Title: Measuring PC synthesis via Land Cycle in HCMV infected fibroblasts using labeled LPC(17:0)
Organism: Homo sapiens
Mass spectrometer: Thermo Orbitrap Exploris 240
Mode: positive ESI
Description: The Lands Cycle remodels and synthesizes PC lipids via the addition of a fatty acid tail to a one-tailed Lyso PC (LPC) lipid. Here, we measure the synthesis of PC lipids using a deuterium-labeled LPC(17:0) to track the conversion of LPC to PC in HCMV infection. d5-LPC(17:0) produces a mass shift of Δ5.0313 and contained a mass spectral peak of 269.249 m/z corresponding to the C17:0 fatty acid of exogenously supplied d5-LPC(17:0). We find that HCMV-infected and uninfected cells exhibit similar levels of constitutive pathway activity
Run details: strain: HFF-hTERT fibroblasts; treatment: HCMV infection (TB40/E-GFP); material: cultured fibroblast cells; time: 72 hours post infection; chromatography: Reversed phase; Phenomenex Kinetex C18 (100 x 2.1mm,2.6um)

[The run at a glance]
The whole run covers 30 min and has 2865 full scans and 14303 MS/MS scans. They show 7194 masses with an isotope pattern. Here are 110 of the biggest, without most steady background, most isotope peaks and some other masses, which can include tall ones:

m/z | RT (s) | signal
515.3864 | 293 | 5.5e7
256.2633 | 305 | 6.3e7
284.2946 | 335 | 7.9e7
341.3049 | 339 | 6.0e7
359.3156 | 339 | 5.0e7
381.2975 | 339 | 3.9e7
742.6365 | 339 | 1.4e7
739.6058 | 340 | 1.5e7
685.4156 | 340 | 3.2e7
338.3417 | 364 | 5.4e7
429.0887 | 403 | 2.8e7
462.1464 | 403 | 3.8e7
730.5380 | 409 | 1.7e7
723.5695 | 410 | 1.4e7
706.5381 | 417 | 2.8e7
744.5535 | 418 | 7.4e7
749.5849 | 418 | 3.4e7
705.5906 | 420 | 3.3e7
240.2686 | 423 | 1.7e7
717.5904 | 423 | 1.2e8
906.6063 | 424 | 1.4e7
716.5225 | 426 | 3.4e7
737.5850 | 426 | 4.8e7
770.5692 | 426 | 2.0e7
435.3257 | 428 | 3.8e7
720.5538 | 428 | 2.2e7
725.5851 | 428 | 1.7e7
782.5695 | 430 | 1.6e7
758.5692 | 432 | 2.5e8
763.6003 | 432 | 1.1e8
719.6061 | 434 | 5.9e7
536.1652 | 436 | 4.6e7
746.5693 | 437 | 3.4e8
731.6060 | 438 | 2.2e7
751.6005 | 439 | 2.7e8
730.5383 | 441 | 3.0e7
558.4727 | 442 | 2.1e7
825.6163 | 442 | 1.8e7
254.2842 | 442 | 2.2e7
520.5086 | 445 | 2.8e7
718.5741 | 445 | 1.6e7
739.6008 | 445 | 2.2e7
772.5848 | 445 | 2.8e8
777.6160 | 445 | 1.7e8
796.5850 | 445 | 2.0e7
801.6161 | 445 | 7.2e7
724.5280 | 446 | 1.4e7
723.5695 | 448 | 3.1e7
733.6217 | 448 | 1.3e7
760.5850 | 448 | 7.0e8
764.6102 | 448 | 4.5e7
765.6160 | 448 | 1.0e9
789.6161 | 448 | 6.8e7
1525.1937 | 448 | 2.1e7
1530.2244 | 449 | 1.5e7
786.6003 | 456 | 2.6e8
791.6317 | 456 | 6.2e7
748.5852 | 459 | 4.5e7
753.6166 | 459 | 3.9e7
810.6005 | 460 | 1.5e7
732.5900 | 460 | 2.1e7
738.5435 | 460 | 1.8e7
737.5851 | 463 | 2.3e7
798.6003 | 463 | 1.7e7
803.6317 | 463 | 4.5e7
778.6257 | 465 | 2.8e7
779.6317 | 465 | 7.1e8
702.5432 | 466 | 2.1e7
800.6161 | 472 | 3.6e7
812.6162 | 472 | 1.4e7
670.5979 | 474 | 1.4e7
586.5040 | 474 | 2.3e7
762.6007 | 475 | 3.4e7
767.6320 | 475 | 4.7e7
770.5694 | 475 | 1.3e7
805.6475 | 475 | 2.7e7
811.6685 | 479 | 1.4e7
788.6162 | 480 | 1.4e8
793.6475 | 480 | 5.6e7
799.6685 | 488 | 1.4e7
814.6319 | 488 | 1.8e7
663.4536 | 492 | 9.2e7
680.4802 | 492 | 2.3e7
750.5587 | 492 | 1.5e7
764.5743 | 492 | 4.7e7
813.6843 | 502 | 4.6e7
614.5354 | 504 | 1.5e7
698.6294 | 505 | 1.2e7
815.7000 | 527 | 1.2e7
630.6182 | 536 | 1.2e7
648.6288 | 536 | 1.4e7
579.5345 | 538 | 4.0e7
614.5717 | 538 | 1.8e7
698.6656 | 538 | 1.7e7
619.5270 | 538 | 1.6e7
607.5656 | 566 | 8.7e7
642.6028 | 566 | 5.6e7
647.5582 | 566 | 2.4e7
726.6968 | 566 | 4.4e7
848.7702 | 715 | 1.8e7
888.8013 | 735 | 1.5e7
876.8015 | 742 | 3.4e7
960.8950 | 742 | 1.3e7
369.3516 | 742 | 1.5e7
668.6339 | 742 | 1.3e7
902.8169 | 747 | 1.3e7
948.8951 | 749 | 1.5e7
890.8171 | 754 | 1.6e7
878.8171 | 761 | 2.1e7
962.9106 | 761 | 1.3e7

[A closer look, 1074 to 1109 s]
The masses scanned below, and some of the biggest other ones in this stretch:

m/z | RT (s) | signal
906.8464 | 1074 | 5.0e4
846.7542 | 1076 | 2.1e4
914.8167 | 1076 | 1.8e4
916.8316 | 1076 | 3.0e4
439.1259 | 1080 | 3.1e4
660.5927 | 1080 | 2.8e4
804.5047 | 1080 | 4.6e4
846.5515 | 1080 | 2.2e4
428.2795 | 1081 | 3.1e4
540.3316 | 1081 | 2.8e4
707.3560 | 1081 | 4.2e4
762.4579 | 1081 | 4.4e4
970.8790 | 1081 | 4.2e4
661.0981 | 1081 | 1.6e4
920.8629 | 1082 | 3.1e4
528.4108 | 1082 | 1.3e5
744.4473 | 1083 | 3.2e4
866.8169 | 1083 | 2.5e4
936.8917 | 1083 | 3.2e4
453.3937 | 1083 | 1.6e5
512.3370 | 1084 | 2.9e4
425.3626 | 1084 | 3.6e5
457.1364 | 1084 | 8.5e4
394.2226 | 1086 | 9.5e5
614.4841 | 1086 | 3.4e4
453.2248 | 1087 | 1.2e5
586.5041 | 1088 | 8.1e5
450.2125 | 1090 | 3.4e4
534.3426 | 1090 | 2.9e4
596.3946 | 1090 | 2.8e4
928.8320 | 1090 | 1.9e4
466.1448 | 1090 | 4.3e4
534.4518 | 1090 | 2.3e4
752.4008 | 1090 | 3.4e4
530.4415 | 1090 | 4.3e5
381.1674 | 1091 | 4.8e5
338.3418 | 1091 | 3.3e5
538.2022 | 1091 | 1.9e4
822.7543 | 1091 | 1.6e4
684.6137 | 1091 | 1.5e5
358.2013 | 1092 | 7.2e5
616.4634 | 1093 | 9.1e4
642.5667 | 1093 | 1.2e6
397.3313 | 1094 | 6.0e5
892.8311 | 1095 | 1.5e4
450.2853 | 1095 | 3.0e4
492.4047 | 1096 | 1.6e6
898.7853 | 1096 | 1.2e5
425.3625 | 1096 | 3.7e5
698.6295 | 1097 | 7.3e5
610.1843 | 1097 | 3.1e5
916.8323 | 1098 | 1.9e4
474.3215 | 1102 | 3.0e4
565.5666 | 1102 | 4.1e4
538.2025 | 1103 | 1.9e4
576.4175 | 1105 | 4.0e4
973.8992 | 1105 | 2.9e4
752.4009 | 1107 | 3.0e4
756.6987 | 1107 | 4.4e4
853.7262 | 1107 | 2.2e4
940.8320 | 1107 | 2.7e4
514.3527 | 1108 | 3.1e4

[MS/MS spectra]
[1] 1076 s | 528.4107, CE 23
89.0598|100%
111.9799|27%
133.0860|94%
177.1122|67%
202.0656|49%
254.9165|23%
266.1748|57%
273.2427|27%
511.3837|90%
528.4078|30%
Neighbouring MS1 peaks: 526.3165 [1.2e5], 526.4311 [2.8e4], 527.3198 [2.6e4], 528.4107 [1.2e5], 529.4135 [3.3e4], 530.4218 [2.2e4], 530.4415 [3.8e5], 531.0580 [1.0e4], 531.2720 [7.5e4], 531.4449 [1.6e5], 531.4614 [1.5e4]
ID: Ion formula C26H58NO9+; adduct and structure open. (p = 0.99). Likely class: Organooxygen compounds.
Fragment ions:
528.4078 C26H58NO9+ precursor
511.3837 C26H55O9+ loss of NH3
273.2427 C16H33O3+
266.1748 C15H24NO3+
177.1122 C8H17O4+
133.0860 C6H13O3+
111.9799 C4O4+•
89.0598 C4H9O2+

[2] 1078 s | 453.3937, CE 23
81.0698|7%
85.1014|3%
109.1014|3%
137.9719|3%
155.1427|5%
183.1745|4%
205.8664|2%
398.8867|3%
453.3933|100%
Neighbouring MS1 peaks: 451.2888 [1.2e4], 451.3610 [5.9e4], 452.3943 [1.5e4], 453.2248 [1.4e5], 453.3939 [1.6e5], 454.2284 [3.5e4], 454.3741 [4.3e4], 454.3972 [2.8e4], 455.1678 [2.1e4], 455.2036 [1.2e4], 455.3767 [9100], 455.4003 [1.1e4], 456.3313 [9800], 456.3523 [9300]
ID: Ion formula probably C28H53O4+. (p = 0.88).
Fragment ions:
453.3933 C28H53O4+ precursor
183.1745 C12H23O+
155.1427 C10H19O+
109.1014 C8H13+
85.1014 C6H13+
81.0698 C6H9+

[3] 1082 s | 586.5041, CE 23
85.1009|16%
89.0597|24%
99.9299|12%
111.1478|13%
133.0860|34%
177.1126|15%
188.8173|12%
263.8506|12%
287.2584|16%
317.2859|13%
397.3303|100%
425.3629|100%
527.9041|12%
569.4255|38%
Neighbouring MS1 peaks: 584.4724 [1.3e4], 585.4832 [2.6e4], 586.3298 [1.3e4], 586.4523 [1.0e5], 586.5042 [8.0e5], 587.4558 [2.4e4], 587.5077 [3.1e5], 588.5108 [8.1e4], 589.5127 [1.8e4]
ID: Ion formula probably C34H68NO6+.
Fragment ions:
425.3629 C26H49O4+
397.3303 C24H45O4+
287.2584 C17H35O3+
85.1009 C6H13+

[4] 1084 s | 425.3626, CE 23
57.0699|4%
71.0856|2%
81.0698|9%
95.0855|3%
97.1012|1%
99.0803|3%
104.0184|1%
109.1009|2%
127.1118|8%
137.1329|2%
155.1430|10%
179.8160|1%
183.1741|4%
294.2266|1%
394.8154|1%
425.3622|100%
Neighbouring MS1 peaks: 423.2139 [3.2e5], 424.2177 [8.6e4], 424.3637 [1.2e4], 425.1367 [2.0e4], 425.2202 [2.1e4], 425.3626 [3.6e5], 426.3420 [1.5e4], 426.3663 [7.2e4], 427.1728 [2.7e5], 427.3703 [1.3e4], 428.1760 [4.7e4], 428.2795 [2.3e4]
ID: Ion formula C26H49O4+; adduct and structure open. Possibly formed in the source. (p = 1.00).
Fragment ions:
425.3622 C26H49O4+ precursor
183.1741 C12H23O+
155.1430 C10H19O+
137.1329 C10H17+
127.1118 C8H15O+
109.1009 C8H13+
99.0803 C6H11O+
97.1012 C7H13+
95.0855 C7H11+
81.0698 C6H9+
71.0856 C5H11+
57.0699 C4H9+

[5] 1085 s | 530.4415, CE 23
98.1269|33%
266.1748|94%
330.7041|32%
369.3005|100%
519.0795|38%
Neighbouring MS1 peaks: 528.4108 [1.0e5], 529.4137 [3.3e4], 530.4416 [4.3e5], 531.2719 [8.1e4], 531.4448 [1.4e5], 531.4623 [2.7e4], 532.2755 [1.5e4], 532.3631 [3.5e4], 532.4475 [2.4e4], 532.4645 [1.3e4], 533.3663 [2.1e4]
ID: Ion formula C30H60NO6+; adduct and structure open. (p = 0.94).
Fragment ions:
369.3005 C22H41O4+
266.1748 C15H24NO3+

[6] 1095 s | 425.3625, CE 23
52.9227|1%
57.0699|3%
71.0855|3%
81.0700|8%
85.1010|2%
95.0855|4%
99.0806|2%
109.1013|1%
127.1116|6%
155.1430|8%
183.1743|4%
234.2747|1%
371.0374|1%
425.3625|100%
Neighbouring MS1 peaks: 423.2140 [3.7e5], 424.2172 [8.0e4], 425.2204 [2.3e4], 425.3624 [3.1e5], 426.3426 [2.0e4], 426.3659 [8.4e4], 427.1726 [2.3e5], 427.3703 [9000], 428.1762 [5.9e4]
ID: Ion formula C26H49O4+; adduct and structure open. Possibly formed in the source. (p = 1.00).
Fragment ions:
425.3625 C26H49O4+ precursor
183.1743 C12H23O+
155.1430 C10H19O+
127.1116 C8H15O+
109.1013 C8H13+
99.0806 C6H11O+
95.0855 C7H11+
85.1010 C6H13+
81.0700 C6H9+
71.0855 C5H11+
57.0699 C4H9+

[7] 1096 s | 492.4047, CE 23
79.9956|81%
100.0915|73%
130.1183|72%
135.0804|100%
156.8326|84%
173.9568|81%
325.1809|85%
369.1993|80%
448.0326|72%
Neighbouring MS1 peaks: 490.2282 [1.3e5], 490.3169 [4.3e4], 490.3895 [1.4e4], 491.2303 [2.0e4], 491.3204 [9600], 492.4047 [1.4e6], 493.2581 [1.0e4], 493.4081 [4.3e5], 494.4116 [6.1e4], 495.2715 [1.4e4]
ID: Ion formula probably C30H54NO4+. A better scan would help confirm this. Much of the strong signal is not assigned to this ion.

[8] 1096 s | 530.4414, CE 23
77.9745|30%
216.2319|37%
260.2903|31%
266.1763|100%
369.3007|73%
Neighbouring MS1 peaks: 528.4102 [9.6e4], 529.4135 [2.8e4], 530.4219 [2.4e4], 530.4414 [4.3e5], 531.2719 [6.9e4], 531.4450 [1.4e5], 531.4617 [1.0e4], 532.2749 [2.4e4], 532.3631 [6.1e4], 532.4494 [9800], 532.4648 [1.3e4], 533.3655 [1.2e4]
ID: Ion formula C30H60NO6+; adduct and structure open.

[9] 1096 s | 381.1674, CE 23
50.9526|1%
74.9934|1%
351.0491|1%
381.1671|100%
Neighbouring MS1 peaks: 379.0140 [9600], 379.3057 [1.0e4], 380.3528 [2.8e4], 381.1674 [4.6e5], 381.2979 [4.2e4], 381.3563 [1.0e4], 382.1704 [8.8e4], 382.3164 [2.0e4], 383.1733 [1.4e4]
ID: Ion formula probably C21H26NaO5+. Another ion of the same compound would help confirm this.

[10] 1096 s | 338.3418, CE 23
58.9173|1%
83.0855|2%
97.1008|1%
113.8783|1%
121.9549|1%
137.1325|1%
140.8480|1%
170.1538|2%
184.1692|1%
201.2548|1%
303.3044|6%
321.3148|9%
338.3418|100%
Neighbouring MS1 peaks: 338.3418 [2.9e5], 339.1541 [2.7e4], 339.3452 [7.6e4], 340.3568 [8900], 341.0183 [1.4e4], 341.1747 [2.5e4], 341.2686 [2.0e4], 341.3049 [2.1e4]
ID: A weak lead: FA 22:1 amide, C22H43NO, [M+H]+. (p = 0.66).
Fragment ions:
338.3418 C22H44NO+ precursor
321.3148 C22H41O+ loss of NH3
303.3044 C22H39+ loss of H2O + NH3
184.1692 C11H22NO+
170.1538 C10H20NO+
137.1325 C10H17+
97.1008 C7H13+
83.0855 C6H11+

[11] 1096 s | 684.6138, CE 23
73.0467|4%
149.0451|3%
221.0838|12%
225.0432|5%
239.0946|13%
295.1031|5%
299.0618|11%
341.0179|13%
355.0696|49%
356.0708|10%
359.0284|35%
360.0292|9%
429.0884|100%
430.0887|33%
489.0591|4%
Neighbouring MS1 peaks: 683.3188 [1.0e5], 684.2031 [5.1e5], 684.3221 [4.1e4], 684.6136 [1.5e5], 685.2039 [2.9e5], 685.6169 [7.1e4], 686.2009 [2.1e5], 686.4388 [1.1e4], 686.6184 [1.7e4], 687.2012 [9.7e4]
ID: Reads as siloxane background ion. (p = 0.95) The spectrum may be mixed.

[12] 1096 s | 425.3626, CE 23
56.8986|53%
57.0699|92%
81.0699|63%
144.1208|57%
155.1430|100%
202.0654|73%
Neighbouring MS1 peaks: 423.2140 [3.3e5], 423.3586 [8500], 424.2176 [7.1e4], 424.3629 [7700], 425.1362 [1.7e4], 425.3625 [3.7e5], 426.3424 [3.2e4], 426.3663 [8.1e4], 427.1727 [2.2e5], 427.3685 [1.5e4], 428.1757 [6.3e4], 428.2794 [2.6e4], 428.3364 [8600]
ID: Ion formula C26H49O4+; adduct and structure open. A better scan would help confirm this. (p = 0.98).
Fragment ions:
155.1430 C10H19O+
81.0699 C6H9+
57.0699 C4H9+

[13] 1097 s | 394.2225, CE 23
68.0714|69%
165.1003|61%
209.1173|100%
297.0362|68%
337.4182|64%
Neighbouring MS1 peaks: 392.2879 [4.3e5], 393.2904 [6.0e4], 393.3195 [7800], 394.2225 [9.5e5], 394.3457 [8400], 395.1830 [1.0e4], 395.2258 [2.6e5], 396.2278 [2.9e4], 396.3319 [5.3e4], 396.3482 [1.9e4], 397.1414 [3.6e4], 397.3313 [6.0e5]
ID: Ion formula probably C21H32NO6+.

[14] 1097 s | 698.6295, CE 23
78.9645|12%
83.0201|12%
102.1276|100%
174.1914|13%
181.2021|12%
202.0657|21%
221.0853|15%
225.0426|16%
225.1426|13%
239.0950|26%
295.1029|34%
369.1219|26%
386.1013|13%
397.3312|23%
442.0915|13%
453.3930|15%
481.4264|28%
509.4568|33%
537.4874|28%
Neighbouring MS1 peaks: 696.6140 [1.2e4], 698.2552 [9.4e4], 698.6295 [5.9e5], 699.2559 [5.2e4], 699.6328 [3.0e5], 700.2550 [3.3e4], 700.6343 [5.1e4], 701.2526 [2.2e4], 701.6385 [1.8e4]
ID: Ion formula C42H84NO6+; adduct and structure open. (p = 0.99). Likely class: Glycerolipids.
Fragment ions:
537.4874 C34H65O4+
509.4568 C32H61O4+
481.4264 C30H57O4+
453.3930 C28H53O4+
397.3312 C24H45O4+

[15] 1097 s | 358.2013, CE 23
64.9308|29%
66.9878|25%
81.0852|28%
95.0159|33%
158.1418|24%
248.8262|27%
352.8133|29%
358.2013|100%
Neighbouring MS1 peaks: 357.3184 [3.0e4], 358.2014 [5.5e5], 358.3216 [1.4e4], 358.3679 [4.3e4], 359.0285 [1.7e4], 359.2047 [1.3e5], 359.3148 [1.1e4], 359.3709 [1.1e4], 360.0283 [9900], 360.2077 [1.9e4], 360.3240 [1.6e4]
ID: Ion formula probably C21H28NO4+. A better scan would help confirm this.

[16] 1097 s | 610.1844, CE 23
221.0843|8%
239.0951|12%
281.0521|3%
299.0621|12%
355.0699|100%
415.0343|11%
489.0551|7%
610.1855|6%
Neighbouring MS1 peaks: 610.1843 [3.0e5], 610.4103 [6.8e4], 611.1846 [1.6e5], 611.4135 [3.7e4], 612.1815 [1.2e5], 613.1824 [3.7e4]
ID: Reads as siloxane background ion. (p = 0.95)

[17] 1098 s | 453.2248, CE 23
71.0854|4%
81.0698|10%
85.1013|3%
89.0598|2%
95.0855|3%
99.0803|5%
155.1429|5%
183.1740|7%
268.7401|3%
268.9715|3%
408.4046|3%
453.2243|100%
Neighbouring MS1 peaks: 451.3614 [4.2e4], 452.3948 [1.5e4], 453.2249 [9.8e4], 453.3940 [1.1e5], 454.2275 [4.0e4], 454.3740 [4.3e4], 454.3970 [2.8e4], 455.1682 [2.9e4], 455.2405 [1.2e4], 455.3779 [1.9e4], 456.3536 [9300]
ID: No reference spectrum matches. Ranked ion formulas (unconfirmed): C20H38O9P+ 0.62; C25H34NaO6+ 0.30. The first would be C20H37O9P as [M+H]+. If C20H38O9P+: fragment formulas: 183.1740 C12H23O+, 155.1429 C10H19O+, 99.0803 C6H11O+, 95.0855 C7H11+, 89.0598 C4H9O2+, 85.1013 C6H13+, 81.0698 C6H9+, 71.0854 C5H11+. The spectrum may be mixed.

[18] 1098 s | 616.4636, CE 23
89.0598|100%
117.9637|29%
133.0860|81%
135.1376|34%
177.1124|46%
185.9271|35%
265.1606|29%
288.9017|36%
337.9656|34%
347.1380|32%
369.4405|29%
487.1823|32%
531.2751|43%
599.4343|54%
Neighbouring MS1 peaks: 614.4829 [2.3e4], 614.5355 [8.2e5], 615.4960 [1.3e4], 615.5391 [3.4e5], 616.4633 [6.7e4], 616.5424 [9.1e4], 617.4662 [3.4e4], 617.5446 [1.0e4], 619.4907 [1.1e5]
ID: Ion formula probably C30H66NO11+. The spectrum may be mixed.

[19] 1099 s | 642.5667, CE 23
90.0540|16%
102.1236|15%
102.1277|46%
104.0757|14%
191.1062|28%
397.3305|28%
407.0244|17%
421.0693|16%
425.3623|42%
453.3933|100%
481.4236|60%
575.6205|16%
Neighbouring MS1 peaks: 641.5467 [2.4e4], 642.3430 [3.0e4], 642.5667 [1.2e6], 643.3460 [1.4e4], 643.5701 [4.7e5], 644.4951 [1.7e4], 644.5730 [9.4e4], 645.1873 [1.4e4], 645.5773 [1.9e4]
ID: Ion formula C38H76NO6+; adduct and structure open. (p = 1.00). Likely class: Glycerolipids.
Fragment ions:
481.4236 C30H57O4+
453.3933 C28H53O4+
425.3623 C26H49O4+
397.3305 C24H45O4+
191.1062 C12H15O2+

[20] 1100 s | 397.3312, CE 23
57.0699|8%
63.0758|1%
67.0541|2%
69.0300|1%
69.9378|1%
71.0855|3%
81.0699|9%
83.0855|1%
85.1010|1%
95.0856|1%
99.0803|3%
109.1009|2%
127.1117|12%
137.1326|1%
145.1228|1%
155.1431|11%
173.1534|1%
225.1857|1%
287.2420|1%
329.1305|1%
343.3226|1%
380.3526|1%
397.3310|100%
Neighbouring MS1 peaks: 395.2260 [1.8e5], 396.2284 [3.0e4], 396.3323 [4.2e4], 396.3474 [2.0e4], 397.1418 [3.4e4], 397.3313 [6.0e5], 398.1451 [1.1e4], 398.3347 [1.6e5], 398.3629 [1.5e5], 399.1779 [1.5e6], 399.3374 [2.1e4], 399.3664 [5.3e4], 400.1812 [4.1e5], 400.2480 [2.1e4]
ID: Ion formula C24H45O4+; adduct and structure open. (p = 0.99). Likely class: Fatty Acyls.
Fragment ions:
397.3310 C24H45O4+ precursor
225.1857 C14H25O2+
173.1534 C10H21O2+
155.1431 C10H19O+
145.1228 C8H17O2+
137.1326 C10H17+
127.1117 C8H15O+
109.1009 C8H13+
99.0803 C6H11O+
95.0856 C7H11+
85.1010 C6H13+
83.0855 C6H11+
81.0699 C6H9+
71.0855 C5H11+
67.0541 C5H7+
57.0699 C4H9+
Structure candidates for C24H46O5 [M+H-H2O]+, most likely first:
18% [2-(hydroxymethyl)-2-(octanoyloxymethyl)butyl] decanoate, CCCCCCCCCC(=O)OCC(CC)(CO)COC(=O)CCCCCCC
82% not listed

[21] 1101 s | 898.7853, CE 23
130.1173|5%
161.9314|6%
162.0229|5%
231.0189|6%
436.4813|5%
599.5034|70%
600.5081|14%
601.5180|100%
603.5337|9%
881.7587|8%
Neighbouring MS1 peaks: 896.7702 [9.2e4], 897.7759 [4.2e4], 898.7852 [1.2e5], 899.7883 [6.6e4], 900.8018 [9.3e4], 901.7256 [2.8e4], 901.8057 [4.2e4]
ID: Level 3: TG 54:5 | C57H100O6 | [M+NH4]+.
Fragment ions:
881.7587 C57H101O6+ loss of NH3
603.5337 C39H71O4+
601.5180 C39H69O4+
599.5034 C39H67O4+

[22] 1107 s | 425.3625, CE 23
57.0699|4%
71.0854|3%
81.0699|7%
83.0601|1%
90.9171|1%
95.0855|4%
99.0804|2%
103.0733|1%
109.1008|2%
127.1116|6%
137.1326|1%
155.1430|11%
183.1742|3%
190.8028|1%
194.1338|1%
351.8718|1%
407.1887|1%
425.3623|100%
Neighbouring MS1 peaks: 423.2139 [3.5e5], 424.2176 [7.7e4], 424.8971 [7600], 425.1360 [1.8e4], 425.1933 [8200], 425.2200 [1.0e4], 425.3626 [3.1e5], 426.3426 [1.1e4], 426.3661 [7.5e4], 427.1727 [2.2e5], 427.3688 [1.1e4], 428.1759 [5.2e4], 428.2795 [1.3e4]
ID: Ion formula C26H49O4+; adduct and structure open. Possibly formed in the source. (p = 1.00).
Fragment ions:
425.3623 C26H49O4+ precursor
183.1742 C12H23O+
155.1430 C10H19O+
137.1326 C10H17+
127.1116 C8H15O+
109.1008 C8H13+
99.0804 C6H11O+
95.0855 C7H11+
81.0699 C6H9+
71.0854 C5H11+
57.0699 C4H9+

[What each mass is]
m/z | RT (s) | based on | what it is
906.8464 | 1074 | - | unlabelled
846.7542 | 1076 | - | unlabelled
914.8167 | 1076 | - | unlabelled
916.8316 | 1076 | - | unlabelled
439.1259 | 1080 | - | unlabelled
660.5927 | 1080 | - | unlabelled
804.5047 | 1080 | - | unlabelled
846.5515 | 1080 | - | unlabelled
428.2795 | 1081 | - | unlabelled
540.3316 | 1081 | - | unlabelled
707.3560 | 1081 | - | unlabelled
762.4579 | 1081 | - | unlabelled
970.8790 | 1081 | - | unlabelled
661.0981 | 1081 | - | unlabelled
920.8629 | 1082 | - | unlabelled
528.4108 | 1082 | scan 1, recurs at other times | C26H58NO9+ (perhaps background, or a peak's tail)
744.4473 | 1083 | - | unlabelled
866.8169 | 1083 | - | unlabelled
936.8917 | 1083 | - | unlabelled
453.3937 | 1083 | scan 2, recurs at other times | tentatively C28H53O4+ (perhaps background, or a peak's tail)
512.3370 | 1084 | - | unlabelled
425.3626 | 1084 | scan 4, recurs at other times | C26H49O4+ (perhaps background, or a peak's tail)
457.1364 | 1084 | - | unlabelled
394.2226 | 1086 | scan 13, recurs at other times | tentatively C21H32NO6+ (perhaps background, or a peak's tail)
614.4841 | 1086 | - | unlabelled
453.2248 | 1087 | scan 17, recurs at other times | unlabelled (perhaps background, or a peak's tail)
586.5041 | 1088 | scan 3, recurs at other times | tentatively C34H68NO6+ (perhaps background, or a peak's tail)
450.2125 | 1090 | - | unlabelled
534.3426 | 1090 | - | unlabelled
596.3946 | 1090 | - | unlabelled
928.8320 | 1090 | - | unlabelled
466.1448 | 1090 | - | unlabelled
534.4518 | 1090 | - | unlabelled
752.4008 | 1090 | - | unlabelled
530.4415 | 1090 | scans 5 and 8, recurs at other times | C30H60NO6+ (perhaps background, or a peak's tail)
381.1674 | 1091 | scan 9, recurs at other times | tentatively C21H26NaO5+ (perhaps background, or a peak's tail)
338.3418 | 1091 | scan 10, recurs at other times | tentatively FA 22:1 amide, C22H43NO [M+H]+, usually a lab contaminant (perhaps background, or a peak's tail)
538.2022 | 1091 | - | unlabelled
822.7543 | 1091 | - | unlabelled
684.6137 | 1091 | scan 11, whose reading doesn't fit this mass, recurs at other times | unlabelled (perhaps background, or a peak's tail)
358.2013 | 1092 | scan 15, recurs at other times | tentatively C21H28NO4+ (perhaps background, or a peak's tail)
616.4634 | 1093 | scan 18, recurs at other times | tentatively C30H66NO11+ (the spectrum may be mixed) (perhaps background, or a peak's tail)
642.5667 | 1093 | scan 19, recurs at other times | C38H76NO6+ (perhaps background, or a peak's tail)
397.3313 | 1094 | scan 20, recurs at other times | C24H45O4+ (perhaps background, or a peak's tail)
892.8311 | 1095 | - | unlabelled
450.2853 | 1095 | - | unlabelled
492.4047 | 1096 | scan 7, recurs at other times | tentatively C30H54NO4+ (the spectrum may be mixed) (perhaps background, or a peak's tail)
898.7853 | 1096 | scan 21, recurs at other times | TG 54:5, C57H100O6 [M+NH4]+ (perhaps background, or a peak's tail)
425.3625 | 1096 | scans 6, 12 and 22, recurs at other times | C26H49O4+ (perhaps background, or a peak's tail)
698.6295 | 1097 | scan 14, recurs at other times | C42H84NO6+ (perhaps background, or a peak's tail)
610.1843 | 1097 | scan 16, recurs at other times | probably a siloxane background ion (perhaps background, or a peak's tail)
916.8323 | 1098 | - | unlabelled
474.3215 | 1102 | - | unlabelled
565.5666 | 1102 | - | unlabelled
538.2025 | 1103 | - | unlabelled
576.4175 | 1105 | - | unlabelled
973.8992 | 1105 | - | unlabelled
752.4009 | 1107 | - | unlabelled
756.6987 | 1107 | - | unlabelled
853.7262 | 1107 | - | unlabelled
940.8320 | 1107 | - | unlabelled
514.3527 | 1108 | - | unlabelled